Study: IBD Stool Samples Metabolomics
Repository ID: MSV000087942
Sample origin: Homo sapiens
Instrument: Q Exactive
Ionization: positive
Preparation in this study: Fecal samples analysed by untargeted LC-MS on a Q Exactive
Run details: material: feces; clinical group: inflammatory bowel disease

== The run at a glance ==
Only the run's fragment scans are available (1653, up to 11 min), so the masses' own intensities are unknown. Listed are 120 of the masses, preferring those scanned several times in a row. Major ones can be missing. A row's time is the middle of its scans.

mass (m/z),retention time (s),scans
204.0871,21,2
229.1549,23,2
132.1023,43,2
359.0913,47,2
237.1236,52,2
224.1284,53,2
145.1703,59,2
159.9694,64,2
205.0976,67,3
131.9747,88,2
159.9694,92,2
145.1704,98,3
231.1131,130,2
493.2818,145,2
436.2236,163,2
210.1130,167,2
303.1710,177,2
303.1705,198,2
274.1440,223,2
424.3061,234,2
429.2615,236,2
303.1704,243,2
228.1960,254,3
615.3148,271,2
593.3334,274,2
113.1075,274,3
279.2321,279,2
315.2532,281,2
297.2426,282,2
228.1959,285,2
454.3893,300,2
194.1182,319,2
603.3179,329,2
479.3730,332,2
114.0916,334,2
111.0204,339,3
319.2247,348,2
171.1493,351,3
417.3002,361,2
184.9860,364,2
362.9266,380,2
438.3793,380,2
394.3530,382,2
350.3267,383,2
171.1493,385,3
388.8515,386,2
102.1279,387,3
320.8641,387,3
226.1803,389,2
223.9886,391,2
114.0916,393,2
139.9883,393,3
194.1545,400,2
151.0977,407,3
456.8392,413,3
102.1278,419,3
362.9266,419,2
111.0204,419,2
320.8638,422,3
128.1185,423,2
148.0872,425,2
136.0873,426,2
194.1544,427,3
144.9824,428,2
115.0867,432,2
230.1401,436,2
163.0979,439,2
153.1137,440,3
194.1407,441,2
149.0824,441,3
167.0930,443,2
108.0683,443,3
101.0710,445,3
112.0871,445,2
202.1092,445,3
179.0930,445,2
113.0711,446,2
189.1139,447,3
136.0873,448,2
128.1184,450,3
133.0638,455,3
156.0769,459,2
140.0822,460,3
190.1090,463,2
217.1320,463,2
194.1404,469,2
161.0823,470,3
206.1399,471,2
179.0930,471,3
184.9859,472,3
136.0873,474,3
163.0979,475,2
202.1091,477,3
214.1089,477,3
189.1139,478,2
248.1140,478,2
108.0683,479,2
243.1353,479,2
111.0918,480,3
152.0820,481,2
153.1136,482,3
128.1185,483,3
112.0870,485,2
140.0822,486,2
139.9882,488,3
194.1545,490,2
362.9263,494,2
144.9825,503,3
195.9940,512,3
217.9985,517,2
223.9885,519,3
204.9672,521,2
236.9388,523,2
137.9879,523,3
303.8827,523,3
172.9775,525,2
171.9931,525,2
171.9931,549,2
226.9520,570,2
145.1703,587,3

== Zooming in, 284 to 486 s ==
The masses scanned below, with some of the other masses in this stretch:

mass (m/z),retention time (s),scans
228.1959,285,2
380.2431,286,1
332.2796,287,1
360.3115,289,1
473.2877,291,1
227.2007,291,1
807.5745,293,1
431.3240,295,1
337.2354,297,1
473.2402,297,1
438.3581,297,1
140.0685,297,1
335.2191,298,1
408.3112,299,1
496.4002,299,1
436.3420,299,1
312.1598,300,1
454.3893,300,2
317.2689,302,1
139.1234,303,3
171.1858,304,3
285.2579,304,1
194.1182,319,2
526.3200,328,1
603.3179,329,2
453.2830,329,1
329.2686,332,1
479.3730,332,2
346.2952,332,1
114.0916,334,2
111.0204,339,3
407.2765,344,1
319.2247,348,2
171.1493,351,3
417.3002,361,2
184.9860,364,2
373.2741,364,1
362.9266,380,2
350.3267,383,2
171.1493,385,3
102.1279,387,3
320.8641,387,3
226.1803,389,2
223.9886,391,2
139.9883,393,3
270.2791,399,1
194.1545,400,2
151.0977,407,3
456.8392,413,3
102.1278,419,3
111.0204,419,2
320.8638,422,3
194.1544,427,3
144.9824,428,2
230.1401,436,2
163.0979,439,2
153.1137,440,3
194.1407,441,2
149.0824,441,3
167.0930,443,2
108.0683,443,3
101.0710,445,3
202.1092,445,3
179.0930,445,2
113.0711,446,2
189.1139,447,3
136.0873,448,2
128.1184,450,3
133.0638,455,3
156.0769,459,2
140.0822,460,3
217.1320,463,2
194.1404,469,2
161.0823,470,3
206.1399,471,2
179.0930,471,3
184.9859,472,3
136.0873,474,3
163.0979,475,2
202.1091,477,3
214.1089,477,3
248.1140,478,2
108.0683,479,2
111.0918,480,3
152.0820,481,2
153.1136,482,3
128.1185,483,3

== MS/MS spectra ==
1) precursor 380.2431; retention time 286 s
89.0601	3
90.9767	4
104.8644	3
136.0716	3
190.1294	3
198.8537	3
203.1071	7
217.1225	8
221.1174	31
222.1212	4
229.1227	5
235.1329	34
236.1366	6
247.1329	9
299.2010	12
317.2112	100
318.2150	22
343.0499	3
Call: Ion C21H34NO5+, likely [M+NH4]+ of C21H30O5; structure open. Estimated probability 0.97.
Peak assignments:
  317.2112 C20H29O3+
  299.2010 C20H27O2+
  247.1329 C15H19O3+
  235.1329 C14H19O3+
  221.1174 C13H17O3+
  217.1225 C14H17O2+
  203.1071 C13H15O2+

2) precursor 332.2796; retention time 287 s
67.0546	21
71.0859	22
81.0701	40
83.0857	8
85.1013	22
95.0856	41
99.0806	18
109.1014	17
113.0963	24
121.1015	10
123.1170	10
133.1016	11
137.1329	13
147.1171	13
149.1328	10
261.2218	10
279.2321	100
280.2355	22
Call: Ion C18H38NO4+, likely [M+NH4]+ of C18H34O4; structure open. Estimated probability 0.98.
Peak assignments:
  279.2321 C18H31O2+
  261.2218 C18H29O+
  149.1328 C11H17+
  147.1171 C11H15+
  137.1329 C10H17+
  133.1016 C10H13+
  123.1170 C9H15+
  121.1015 C9H13+
  113.0963 C7H13O+
  109.1014 C8H13+
  99.0806 C6H11O+
  95.0856 C7H11+
  85.1013 C6H13+
  83.0857 C6H11+
  81.0701 C6H9+
  71.0859 C5H11+
  67.0546 C5H7+

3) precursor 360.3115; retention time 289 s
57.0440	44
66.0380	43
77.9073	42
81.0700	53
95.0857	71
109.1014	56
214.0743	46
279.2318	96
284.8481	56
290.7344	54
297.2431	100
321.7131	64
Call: Ion formula probably C20H42NO4+. Estimated probability 0.61.
Peak assignments:
  297.2431 C18H33O3+
  279.2318 C18H31O2+
  109.1014 C8H13+
  95.0857 C7H11+
  81.0700 C6H9+

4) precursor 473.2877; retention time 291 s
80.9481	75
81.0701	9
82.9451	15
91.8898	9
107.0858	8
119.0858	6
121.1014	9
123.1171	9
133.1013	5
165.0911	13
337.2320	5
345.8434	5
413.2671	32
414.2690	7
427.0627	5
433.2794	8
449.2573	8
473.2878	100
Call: Ion C26H42NaO6+, likely [M+Na]+ of C26H42O6; structure open.

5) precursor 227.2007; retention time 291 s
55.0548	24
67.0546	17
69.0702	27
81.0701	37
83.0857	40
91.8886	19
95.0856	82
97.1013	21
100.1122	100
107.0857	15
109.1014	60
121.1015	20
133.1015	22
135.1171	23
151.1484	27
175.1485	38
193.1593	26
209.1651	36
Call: Ion C14H27O2+, likely [M+H]+ of C14H26O2; structure open. Estimated probability 0.91.
Peak assignments:
  193.1593 C13H21O+
  175.1485 C13H19+
  151.1484 C11H19+
  121.1015 C9H13+
  109.1014 C8H13+
  107.0857 C8H11+
  97.1013 C7H13+
  95.0856 C7H11+
  83.0857 C6H11+
  81.0701 C6H9+
  69.0702 C5H9+
  67.0546 C5H7+
  55.0548 C4H7+

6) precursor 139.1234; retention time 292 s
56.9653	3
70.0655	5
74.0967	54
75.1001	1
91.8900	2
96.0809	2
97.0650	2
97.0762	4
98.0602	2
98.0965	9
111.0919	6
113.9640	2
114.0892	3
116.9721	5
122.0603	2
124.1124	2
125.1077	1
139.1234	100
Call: Ion formula probably C8H15N2+. This scan alone may not settle the call. Estimated probability 0.86.
Peak assignments:
  139.1234 C8H15N2+ (precursor)
  111.0919 C6H11N2+
  98.0965 C6H12N+
  97.0762 C5H9N2+
  74.0967 C4H12N+
  70.0655 C4H8N+

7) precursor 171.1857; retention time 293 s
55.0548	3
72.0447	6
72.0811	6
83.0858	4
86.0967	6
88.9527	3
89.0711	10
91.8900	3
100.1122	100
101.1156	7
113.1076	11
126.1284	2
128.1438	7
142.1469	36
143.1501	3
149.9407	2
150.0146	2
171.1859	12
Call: Ion C10H23N2+, likely [M+H]+ of C10H22N2; structure open. Estimated probability 0.89.
Peak assignments:
  171.1859 C10H23N2+ (precursor)
  128.1438 C8H18N+
  113.1076 C6H13N2+
  100.1122 C6H14N+
  86.0967 C5H12N+
  72.0811 C4H10N+
Ranked candidates for C10H22N2 [M+H]+:
  N,N,N',N'-tetraethylethene-1,2-diamine, CCN(C=CN(CC)CC)CC: 17%
  something else: 83%

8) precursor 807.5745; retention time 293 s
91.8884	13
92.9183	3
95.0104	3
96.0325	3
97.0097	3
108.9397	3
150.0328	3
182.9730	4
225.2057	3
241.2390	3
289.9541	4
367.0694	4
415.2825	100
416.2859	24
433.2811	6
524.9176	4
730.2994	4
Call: Composition C48H80NaO8+; not identified further. This scan alone may not settle the call. Estimated probability 0.97.
Peak assignments:
  433.2811 C22H41O8+
  415.2825 C24H40NaO4+

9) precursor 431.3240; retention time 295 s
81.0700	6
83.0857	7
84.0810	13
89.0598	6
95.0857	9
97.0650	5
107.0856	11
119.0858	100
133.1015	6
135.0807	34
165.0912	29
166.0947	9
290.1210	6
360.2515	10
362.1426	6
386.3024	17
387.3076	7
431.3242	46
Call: Likely the lipid FA 18:2 amide of lysine (C24H44N2O3, [M+Na]+). This ion alone may not settle the call. Estimated probability 0.79.
Peak assignments:
  431.3242 C24H44N2NaO3+ (precursor)
  360.2515 C20H35NNaO3+
  165.0912 C10H13O2+
  135.0807 C9H11O+
  133.1015 C10H13+
  119.0858 C9H11+
  107.0856 C8H11+
  97.0650 C6H9O+
  95.0857 C7H11+
  84.0810 C5H10N+
  83.0857 C6H11+
  81.0700 C6H9+

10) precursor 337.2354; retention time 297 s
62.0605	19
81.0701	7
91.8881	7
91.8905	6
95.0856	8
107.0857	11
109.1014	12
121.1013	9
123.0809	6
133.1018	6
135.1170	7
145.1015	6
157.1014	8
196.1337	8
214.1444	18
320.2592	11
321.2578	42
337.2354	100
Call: Ion formula probably C18H34NaO4+. This scan alone may not settle the call.

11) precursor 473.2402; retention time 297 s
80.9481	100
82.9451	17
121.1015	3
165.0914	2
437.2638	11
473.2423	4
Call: Ion formula probably C24H33N4O6+. This spectrum alone may not be enough to confirm it. Much of the strong signal is not assigned to this ion.

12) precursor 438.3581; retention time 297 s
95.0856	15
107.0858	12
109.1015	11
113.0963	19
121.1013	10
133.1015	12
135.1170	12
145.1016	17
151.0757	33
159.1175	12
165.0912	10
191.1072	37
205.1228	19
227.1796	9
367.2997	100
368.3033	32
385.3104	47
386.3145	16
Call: Ion C26H48NO4+, likely [M+NH4]+ of C26H44O4; structure open. Estimated probability 0.85. Likely class: Steroids and steroid derivatives.
Peak assignments:
  385.3104 C26H41O2+
  367.2997 C26H39O+
  227.1796 C17H23+
  205.1228 C13H17O2+
  191.1072 C12H15O2+
  165.0912 C10H13O2+
  159.1175 C12H15+
  151.0757 C9H11O2+
  145.1016 C11H13+
  135.1170 C10H15+
  133.1015 C10H13+
  121.1013 C9H13+
  113.0963 C7H13O+
  109.1015 C8H13+
  107.0858 C8H11+
  95.0856 C7H11+
Ranked candidates for C26H44O4 [M+NH4]+:
  CCC(=O)CCC(C)C1CCC2C3C(O)CC4CC(O)CCC4(C)C3CC(O)C12C: 5%
  CC(=O)CCCC(C)C1CCC2C3C(O)CC4CC(O)CCC4(C)C3CC(O)C12C (in silico): 3%
  CC(C=O)CC(C)C1CCC2C3C(O)C(C)C4CC(O)CCC4(C)C3CC(O)C12C: 3%
  something else: 89%

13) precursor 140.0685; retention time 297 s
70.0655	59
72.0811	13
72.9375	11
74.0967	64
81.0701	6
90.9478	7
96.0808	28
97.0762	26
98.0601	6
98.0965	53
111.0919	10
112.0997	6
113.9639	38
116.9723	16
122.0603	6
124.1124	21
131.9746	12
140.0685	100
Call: Low-mass fragments fit 98.0601 C5H8NO+, 72.0811 C4H10N+, 70.0655 C4H8N+. No formula scored well. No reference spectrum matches.

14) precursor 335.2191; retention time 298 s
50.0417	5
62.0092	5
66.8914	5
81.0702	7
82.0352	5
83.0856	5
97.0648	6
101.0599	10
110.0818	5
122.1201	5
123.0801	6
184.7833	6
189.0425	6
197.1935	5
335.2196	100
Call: Ion formula probably C18H32NaO4+. This scan alone may not settle the call.

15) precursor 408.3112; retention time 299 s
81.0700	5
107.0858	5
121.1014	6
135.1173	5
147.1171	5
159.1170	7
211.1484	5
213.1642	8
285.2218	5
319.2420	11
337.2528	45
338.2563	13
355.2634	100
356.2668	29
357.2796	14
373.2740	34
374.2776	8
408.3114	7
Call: Tentatively 7alpha-hydroxy-3-oxo-5beta-cholan-24-oate, CC(CCC(=O)O)C1CCC2C3C(O)CC4CC(=O)CCC4(C)C3CCC12C or a related isomer (C24H38O4, [M+NH4]+). Estimated probability 0.69. Likely class: Steroids and steroid derivatives.
Peak assignments:
  408.3114 C24H42NO4+ (precursor)
  373.2740 C24H37O3+
  355.2634 C24H35O2+
  337.2528 C24H33O+
  319.2420 C24H31+
  213.1642 C16H21+
  211.1484 C16H19+
  159.1170 C12H15+
  147.1171 C11H15+
  135.1173 C10H15+
  121.1014 C9H13+
  107.0858 C8H11+
  81.0700 C6H9+
Ranked candidates for C24H38O4 [M+NH4]+:
  7alpha-hydroxy-3-oxo-5beta-cholan-24-oate, CC(CCC(=O)O)C1CCC2C3C(O)CC4CC(=O)CCC4(C)C3CCC12C: 42%
  12alpha-hydroxy-3-oxo-5beta-cholan-24-oate, CC(CCC(=O)O)C1CCC2C3CCC4CC(=O)CCC4(C)C3CC(O)C12C: 24%
  3beta-Hydroxy-11-oxo-5beta-cholan-24-oic Acid, CC(CCC(=O)O)C1CCC2C3CCC4CC(O)CCC4(C)C3C(=O)CC12C: 6%
  CC(CCC(=O)O)C1CCC2C3CC(=O)C4CC(O)CCC4(C)C3CCC12C: 5%
  something else: 23%

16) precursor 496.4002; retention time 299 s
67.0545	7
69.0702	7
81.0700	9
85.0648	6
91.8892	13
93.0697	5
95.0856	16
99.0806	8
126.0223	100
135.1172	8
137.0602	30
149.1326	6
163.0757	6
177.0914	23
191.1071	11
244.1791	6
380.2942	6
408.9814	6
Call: Ion formula probably C29H54NO5+. Much of the strong signal is not assigned to this ion.

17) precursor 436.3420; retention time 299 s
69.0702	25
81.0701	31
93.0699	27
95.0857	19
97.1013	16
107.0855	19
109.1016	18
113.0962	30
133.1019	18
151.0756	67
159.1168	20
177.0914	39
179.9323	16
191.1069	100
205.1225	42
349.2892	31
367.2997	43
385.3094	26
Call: Ion formula probably C26H46NO4+. Estimated probability 0.84.
Peak assignments:
  205.1225 C13H17O2+
  191.1069 C12H15O2+
  177.0914 C11H13O2+
  159.1168 C12H15+
  151.0756 C9H11O2+
  133.1019 C10H13+
  113.0962 C7H13O+
  109.1016 C8H13+
  107.0855 C8H11+
  97.1013 C7H13+
  95.0857 C7H11+
  93.0699 C7H9+
  81.0701 C6H9+
  69.0702 C5H9+

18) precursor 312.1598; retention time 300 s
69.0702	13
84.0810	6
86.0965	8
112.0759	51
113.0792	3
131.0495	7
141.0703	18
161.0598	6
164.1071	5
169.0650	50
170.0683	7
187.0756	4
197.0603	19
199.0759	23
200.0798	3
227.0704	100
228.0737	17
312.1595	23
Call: Likely Piperettine, O=C(C=CC=CC=Cc1ccc2c(c1)OCO2)N1CCCCC1 (C19H21NO3, [M+H]+). Estimated probability 0.72. Likely class: Benzodioxoles.
Peak assignments:
  312.1595 C19H22NO3+ (precursor)
  227.0704 C14H11O3+ (*C(=O)C=CC=CC=Cc1ccc2c(c1)OCO2)
  199.0759 C13H11O2+ (*C=CC=CC=Cc1ccc2c(c1)OCO2)
  197.0603 C13H9O2+
  169.0650 C12H9O+
  164.1071 C10H14NO+ (*C=CC=CC(=O)N1CCCCC1)
  161.0598 C10H9O2+
  141.0703 C11H9+
  131.0495 C9H7O+
  112.0759 C6H10NO+ (*C(=O)N1CCCCC1)
  86.0965 C5H12N+ (*N1CCCCC1)
  84.0810 C5H10N+ tetrahydropyridinium (piperidine type)
  69.0702 C5H9+
Ranked candidates for C19H21NO3 [M+H]+:
  Piperettine, O=C(C=CC=CC=Cc1ccc2c(c1)OCO2)N1CCCCC1: 72%
  something else: 28%

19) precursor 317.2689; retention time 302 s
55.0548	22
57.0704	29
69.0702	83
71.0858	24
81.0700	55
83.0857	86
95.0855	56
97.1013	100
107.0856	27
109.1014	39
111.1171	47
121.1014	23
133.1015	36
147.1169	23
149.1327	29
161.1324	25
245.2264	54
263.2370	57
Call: Ion C18H37O4+, likely [M+H]+ of C18H36O4; structure open. Estimated probability 0.97. Likely class: Fatty Acyls.
Peak assignments:
  263.2370 C18H31O+
  245.2264 C18H29+
  161.1324 C12H17+
  149.1327 C11H17+
  147.1169 C11H15+
  133.1015 C10H13+
  121.1014 C9H13+
  111.1171 C8H15+
  109.1014 C8H13+
  107.0856 C8H11+
  97.1013 C7H13+
  95.0855 C7H11+
  83.0857 C6H11+
  81.0700 C6H9+
  71.0858 C5H11+
  69.0702 C5H9+
  57.0704 C4H9+
  55.0548 C4H7+

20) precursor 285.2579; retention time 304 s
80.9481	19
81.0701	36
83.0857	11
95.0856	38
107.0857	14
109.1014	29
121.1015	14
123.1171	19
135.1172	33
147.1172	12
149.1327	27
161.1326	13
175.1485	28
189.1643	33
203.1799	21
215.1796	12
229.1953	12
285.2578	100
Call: Composition C21H33+; not identified further. Estimated probability 1.00.
Peak assignments:
  285.2578 C21H33+ (precursor)
  229.1953 C17H25+
  215.1796 C16H23+
  203.1799 C15H23+
  189.1643 C14H21+
  175.1485 C13H19+
  161.1326 C12H17+
  149.1327 C11H17+
  147.1172 C11H15+
  135.1172 C10H15+
  123.1171 C9H15+
  121.1015 C9H13+
  109.1014 C8H13+
  107.0857 C8H11+
  95.0856 C7H11+
  83.0857 C6H11+
  81.0701 C6H9+
Ranked candidates:
  pregnanediol, CC(O)C1CCC2C3CCC4CC(O)CCC4(C)C3CCC12C as [M+H-2H2O]+: 45%
  5alpha-pregnene-3beta-ol, C=CC1CCC2C3CCC4CC(O)CCC4(C)C3CCC12C as [M+H-H2O]+: 4%
  something else: 51%

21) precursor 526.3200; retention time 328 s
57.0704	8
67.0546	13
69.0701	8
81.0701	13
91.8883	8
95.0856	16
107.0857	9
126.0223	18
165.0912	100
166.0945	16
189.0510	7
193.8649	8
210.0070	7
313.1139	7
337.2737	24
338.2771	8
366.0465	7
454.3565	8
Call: Composition C28H48NO6S+; not identified further. Estimated probability 0.91.
Peak assignments:
  337.2737 C21H37O3+
  210.0070 C5H8NO6S+
  165.0912 C10H13O2+
  126.0223 C2H8NO3S+
  107.0857 C8H11+
  95.0856 C7H11+
  81.0701 C6H9+
  69.0701 C5H9+
  67.0546 C5H7+
  57.0704 C4H9+

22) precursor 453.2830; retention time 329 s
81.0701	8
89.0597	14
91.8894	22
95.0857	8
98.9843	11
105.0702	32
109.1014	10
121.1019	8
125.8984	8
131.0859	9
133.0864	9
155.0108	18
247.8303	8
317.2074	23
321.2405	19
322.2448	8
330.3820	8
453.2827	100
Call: Precursor loses C5H8O4 to 321.2405. Low-mass fragments fit 133.0864 C6H13O3+, 131.0859 C10H11+, 121.1019 C9H13+, 109.1014 C8H13+, 105.0702 C8H9+, 95.0857 C7H11+, 89.0597 C4H9O2+, 81.0701 C6H9+. No formula scored well. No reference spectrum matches.

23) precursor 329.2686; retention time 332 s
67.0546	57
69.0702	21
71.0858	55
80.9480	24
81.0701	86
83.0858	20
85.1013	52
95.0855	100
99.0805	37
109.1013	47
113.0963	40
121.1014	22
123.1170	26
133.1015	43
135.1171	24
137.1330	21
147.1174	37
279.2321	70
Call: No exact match. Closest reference: FA 18:1;O2 ([M+H]+ 315.2530), shifted by +14.0157 (+CH2). That gives C19H36O4 ([M+H]+). Likely change: one more CH2 (methylated form or homolog). The link is tentative.
Peak assignments:
  279.2321 C18H31O2+
  147.1174 C11H15+
  137.1330 C10H17+
  135.1171 C10H15+
  133.1015 C10H13+
  123.1170 C9H15+
  121.1014 C9H13+
  113.0963 C7H13O+
  109.1013 C8H13+
  99.0805 C6H11O+
  95.0855 C7H11+
  85.1013 C6H13+
  83.0858 C6H11+
  81.0701 C6H9+
  71.0858 C5H11+
  69.0702 C5H9+
  67.0546 C5H7+

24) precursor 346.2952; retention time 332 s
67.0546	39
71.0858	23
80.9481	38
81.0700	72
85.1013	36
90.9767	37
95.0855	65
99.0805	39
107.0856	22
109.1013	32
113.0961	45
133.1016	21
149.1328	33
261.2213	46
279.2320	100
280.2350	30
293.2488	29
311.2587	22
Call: Comes out with scan 23, and the two masses fit one molecule, C19H36O4, as [M+H]+ there and [M+NH4]+ here. Tentatively the lipid FA 19:1;O2 (C19H36O4, [M+NH4]+). Estimated probability 0.67.
Peak assignments:
  311.2587 C19H35O3+
  293.2488 C19H33O2+
  279.2320 C18H31O2+
  261.2213 C18H29O+
  149.1328 C11H17+
  133.1016 C10H13+
  113.0961 C7H13O+
  109.1013 C8H13+
  107.0856 C8H11+
  99.0805 C6H11O+
  95.0855 C7H11+
  85.1013 C6H13+
  81.0700 C6H9+
  71.0858 C5H11+
  67.0546 C5H7+

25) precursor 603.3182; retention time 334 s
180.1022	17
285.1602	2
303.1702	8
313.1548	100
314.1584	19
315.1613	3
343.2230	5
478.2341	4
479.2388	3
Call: Composition C34H43N4O6+; not identified further. Estimated probability 0.99. Likely class: Tetrapyrroles and derivatives.
Peak assignments:
  478.2341 C27H32N3O5+
  343.2230 C17H31N2O5+
  313.1548 C18H21N2O3+
  303.1702 C17H23N2O3+
  180.1022 C10H14NO2+

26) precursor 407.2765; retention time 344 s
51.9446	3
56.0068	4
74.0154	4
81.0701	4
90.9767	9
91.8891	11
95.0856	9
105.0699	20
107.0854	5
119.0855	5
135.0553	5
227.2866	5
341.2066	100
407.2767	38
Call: Low-mass fragments fit 107.0854 C8H11+, 105.0699 C8H9+, 95.0856 C7H11+. No formula scored well. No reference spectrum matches.

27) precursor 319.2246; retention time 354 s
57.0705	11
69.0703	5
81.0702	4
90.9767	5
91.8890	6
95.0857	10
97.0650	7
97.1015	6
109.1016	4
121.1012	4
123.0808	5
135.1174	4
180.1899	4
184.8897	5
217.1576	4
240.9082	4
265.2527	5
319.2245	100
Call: Composition C18H32NaO3+; not identified further. This ion alone may not settle the call. Estimated probability 0.98.
Peak assignments:
  319.2245 C18H32NaO3+ (precursor)
  217.1576 C13H22NaO+
  135.1174 C10H15+
  123.0808 C8H11O+
  121.1012 C9H13+
  109.1016 C8H13+
  97.1015 C7H13+
  97.0650 C6H9O+
  95.0857 C7H11+
  81.0702 C6H9+
  69.0703 C5H9+
  57.0705 C4H9+

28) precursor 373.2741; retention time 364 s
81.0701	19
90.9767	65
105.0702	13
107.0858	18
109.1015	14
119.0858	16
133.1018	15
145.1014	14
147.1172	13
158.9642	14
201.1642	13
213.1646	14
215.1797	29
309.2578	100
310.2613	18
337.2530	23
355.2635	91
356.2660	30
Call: Composition C24H37O3+; not identified further. Estimated probability 1.00. Likely class: Steroids and steroid derivatives.
Peak assignments:
  355.2635 C24H35O2+
  337.2530 C24H33O+
  309.2578 C23H33+
  215.1797 C16H23+
  213.1646 C16H21+
  201.1642 C15H21+
  147.1172 C11H15+
  145.1014 C11H13+
  133.1018 C10H13+
  119.0858 C9H11+
  109.1015 C8H13+
  107.0858 C8H11+
  105.0702 C8H9+
  81.0701 C6H9+

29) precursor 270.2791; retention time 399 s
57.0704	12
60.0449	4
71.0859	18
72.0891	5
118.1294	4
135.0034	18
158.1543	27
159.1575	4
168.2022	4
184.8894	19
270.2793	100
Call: Ion C17H36NO+, likely [M+H]+ of C17H35NO; structure open. Estimated probability 0.96.
Peak assignments:
  270.2793 C17H36NO+ (precursor)
  158.1543 C9H20NO+
  71.0859 C5H11+
  60.0449 C2H6NO+
  57.0704 C4H9+
Ranked candidates for C17H35NO [M+H]+:
  N-octylnonanamide, CCCCCCCCNC(=O)CCCCCCCC: 14%
  N,N-bis(2-ethylhexyl)formamide, CCCCC(CC)CN(C=O)CC(CC)CCCC: 12%
  N,N-dioctylformamide, CCCCCCCCN(C=O)CCCCCCCC: 4%
  7-methyl-N-octyloctanamide, CCCCCCCCNC(=O)CCCCCC(C)C: 4%
  something else: 66%

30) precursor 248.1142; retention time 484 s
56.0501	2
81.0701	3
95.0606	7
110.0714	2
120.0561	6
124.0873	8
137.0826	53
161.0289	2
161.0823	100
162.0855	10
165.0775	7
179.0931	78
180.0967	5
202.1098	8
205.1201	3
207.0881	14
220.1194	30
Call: Ion formula probably C11H14N5O2+. Estimated probability 0.61.
Peak assignments:
  220.1194 C10H14N5O+
  207.0881 C9H11N4O2+
  202.1098 C10H12N5+
  179.0931 C8H11N4O+
  165.0775 C7H9N4O+
  161.0823 C8H9N4+
  137.0826 C6H9N4+
  124.0873 C6H10N3+
  120.0561 C6H6N3+
  95.0606 C5H7N2+

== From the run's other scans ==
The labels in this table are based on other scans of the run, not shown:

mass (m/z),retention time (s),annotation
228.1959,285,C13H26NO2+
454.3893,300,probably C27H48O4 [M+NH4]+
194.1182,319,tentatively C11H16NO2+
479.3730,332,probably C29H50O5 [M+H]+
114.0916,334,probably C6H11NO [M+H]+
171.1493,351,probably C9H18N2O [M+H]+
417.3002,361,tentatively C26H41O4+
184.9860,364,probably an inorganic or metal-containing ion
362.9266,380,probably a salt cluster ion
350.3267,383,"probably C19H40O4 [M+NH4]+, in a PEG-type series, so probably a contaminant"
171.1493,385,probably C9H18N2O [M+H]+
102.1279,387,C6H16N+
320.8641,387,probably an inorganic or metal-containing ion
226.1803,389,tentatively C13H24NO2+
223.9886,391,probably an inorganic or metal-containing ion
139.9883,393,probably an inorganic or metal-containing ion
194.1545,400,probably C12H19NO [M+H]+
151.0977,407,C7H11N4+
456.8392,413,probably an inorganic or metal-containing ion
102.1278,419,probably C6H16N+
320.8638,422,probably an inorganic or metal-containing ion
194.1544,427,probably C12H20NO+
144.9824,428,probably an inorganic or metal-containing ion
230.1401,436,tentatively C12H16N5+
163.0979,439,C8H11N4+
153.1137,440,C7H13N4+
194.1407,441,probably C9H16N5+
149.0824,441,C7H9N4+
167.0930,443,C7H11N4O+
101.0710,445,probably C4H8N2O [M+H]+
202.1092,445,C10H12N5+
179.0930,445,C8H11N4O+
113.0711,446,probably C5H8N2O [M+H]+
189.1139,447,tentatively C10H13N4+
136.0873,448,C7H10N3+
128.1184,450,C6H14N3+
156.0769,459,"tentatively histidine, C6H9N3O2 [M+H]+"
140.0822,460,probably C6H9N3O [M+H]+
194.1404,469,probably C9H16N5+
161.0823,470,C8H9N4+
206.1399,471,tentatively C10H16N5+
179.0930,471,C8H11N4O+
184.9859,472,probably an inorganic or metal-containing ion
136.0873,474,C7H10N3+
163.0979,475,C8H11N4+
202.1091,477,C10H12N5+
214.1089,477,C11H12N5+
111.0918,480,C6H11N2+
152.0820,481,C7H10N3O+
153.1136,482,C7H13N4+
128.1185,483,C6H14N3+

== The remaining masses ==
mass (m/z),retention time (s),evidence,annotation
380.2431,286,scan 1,probably C21H30O5 [M+NH4]+
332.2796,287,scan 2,probably C18H34O4 [M+NH4]+
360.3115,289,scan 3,tentatively C20H42NO4+
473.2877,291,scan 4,probably C26H42O6 [M+Na]+
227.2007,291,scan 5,probably C14H26O2 [M+H]+
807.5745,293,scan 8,probably C48H80NaO8+
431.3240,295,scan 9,"likely FA 18:2 amide of lysine, C24H44N2O3 [M+Na]+"
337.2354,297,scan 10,tentatively C18H34NaO4+
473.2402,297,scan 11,tentatively C24H33N4O6+ (the spectrum may be mixed)
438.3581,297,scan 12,probably C26H44O4 [M+NH4]+
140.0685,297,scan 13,unknown
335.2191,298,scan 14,tentatively C18H32NaO4+
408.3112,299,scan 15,"tentatively 7alpha-hydroxy-3-oxo-5beta-cholan-24-oate or an isomer, C24H38O4 [M+NH4]+"
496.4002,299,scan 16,tentatively C29H54NO5+ (the spectrum may be mixed)
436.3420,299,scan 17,tentatively C26H46NO4+
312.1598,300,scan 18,"likely Piperettine, C19H21NO3 [M+H]+"
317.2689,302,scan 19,probably C18H36O4 [M+H]+
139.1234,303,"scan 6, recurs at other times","tentatively C8H15N2+ (perhaps background, or a peak's tail)"
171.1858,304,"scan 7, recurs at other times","probably C10H22N2 [M+H]+ (perhaps background, or a peak's tail)"
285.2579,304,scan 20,C21H33+
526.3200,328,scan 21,C28H48NO6S+
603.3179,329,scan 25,C34H43N4O6+
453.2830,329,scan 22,unknown
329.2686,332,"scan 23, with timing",probably [M+H]+ of the molecule that gives 346.2952 (tentatively FA 19:1;O2)
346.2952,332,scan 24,"tentatively FA 19:1;O2, C19H36O4 [M+NH4]+"
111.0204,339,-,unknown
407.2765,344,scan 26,unknown
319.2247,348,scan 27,probably C18H32NaO3+
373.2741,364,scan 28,C24H37O3+
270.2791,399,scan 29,probably C17H35NO [M+H]+
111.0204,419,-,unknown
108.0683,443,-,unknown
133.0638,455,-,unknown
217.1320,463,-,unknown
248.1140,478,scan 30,tentatively C11H14N5O2+
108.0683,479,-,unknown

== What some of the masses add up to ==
- At 332 s, 2 masses probably come from one molecule, tentatively FA 19:1;O2 (C19H36O4): 346.2952 [M+NH4]+ and 329.2686 [M+H]+.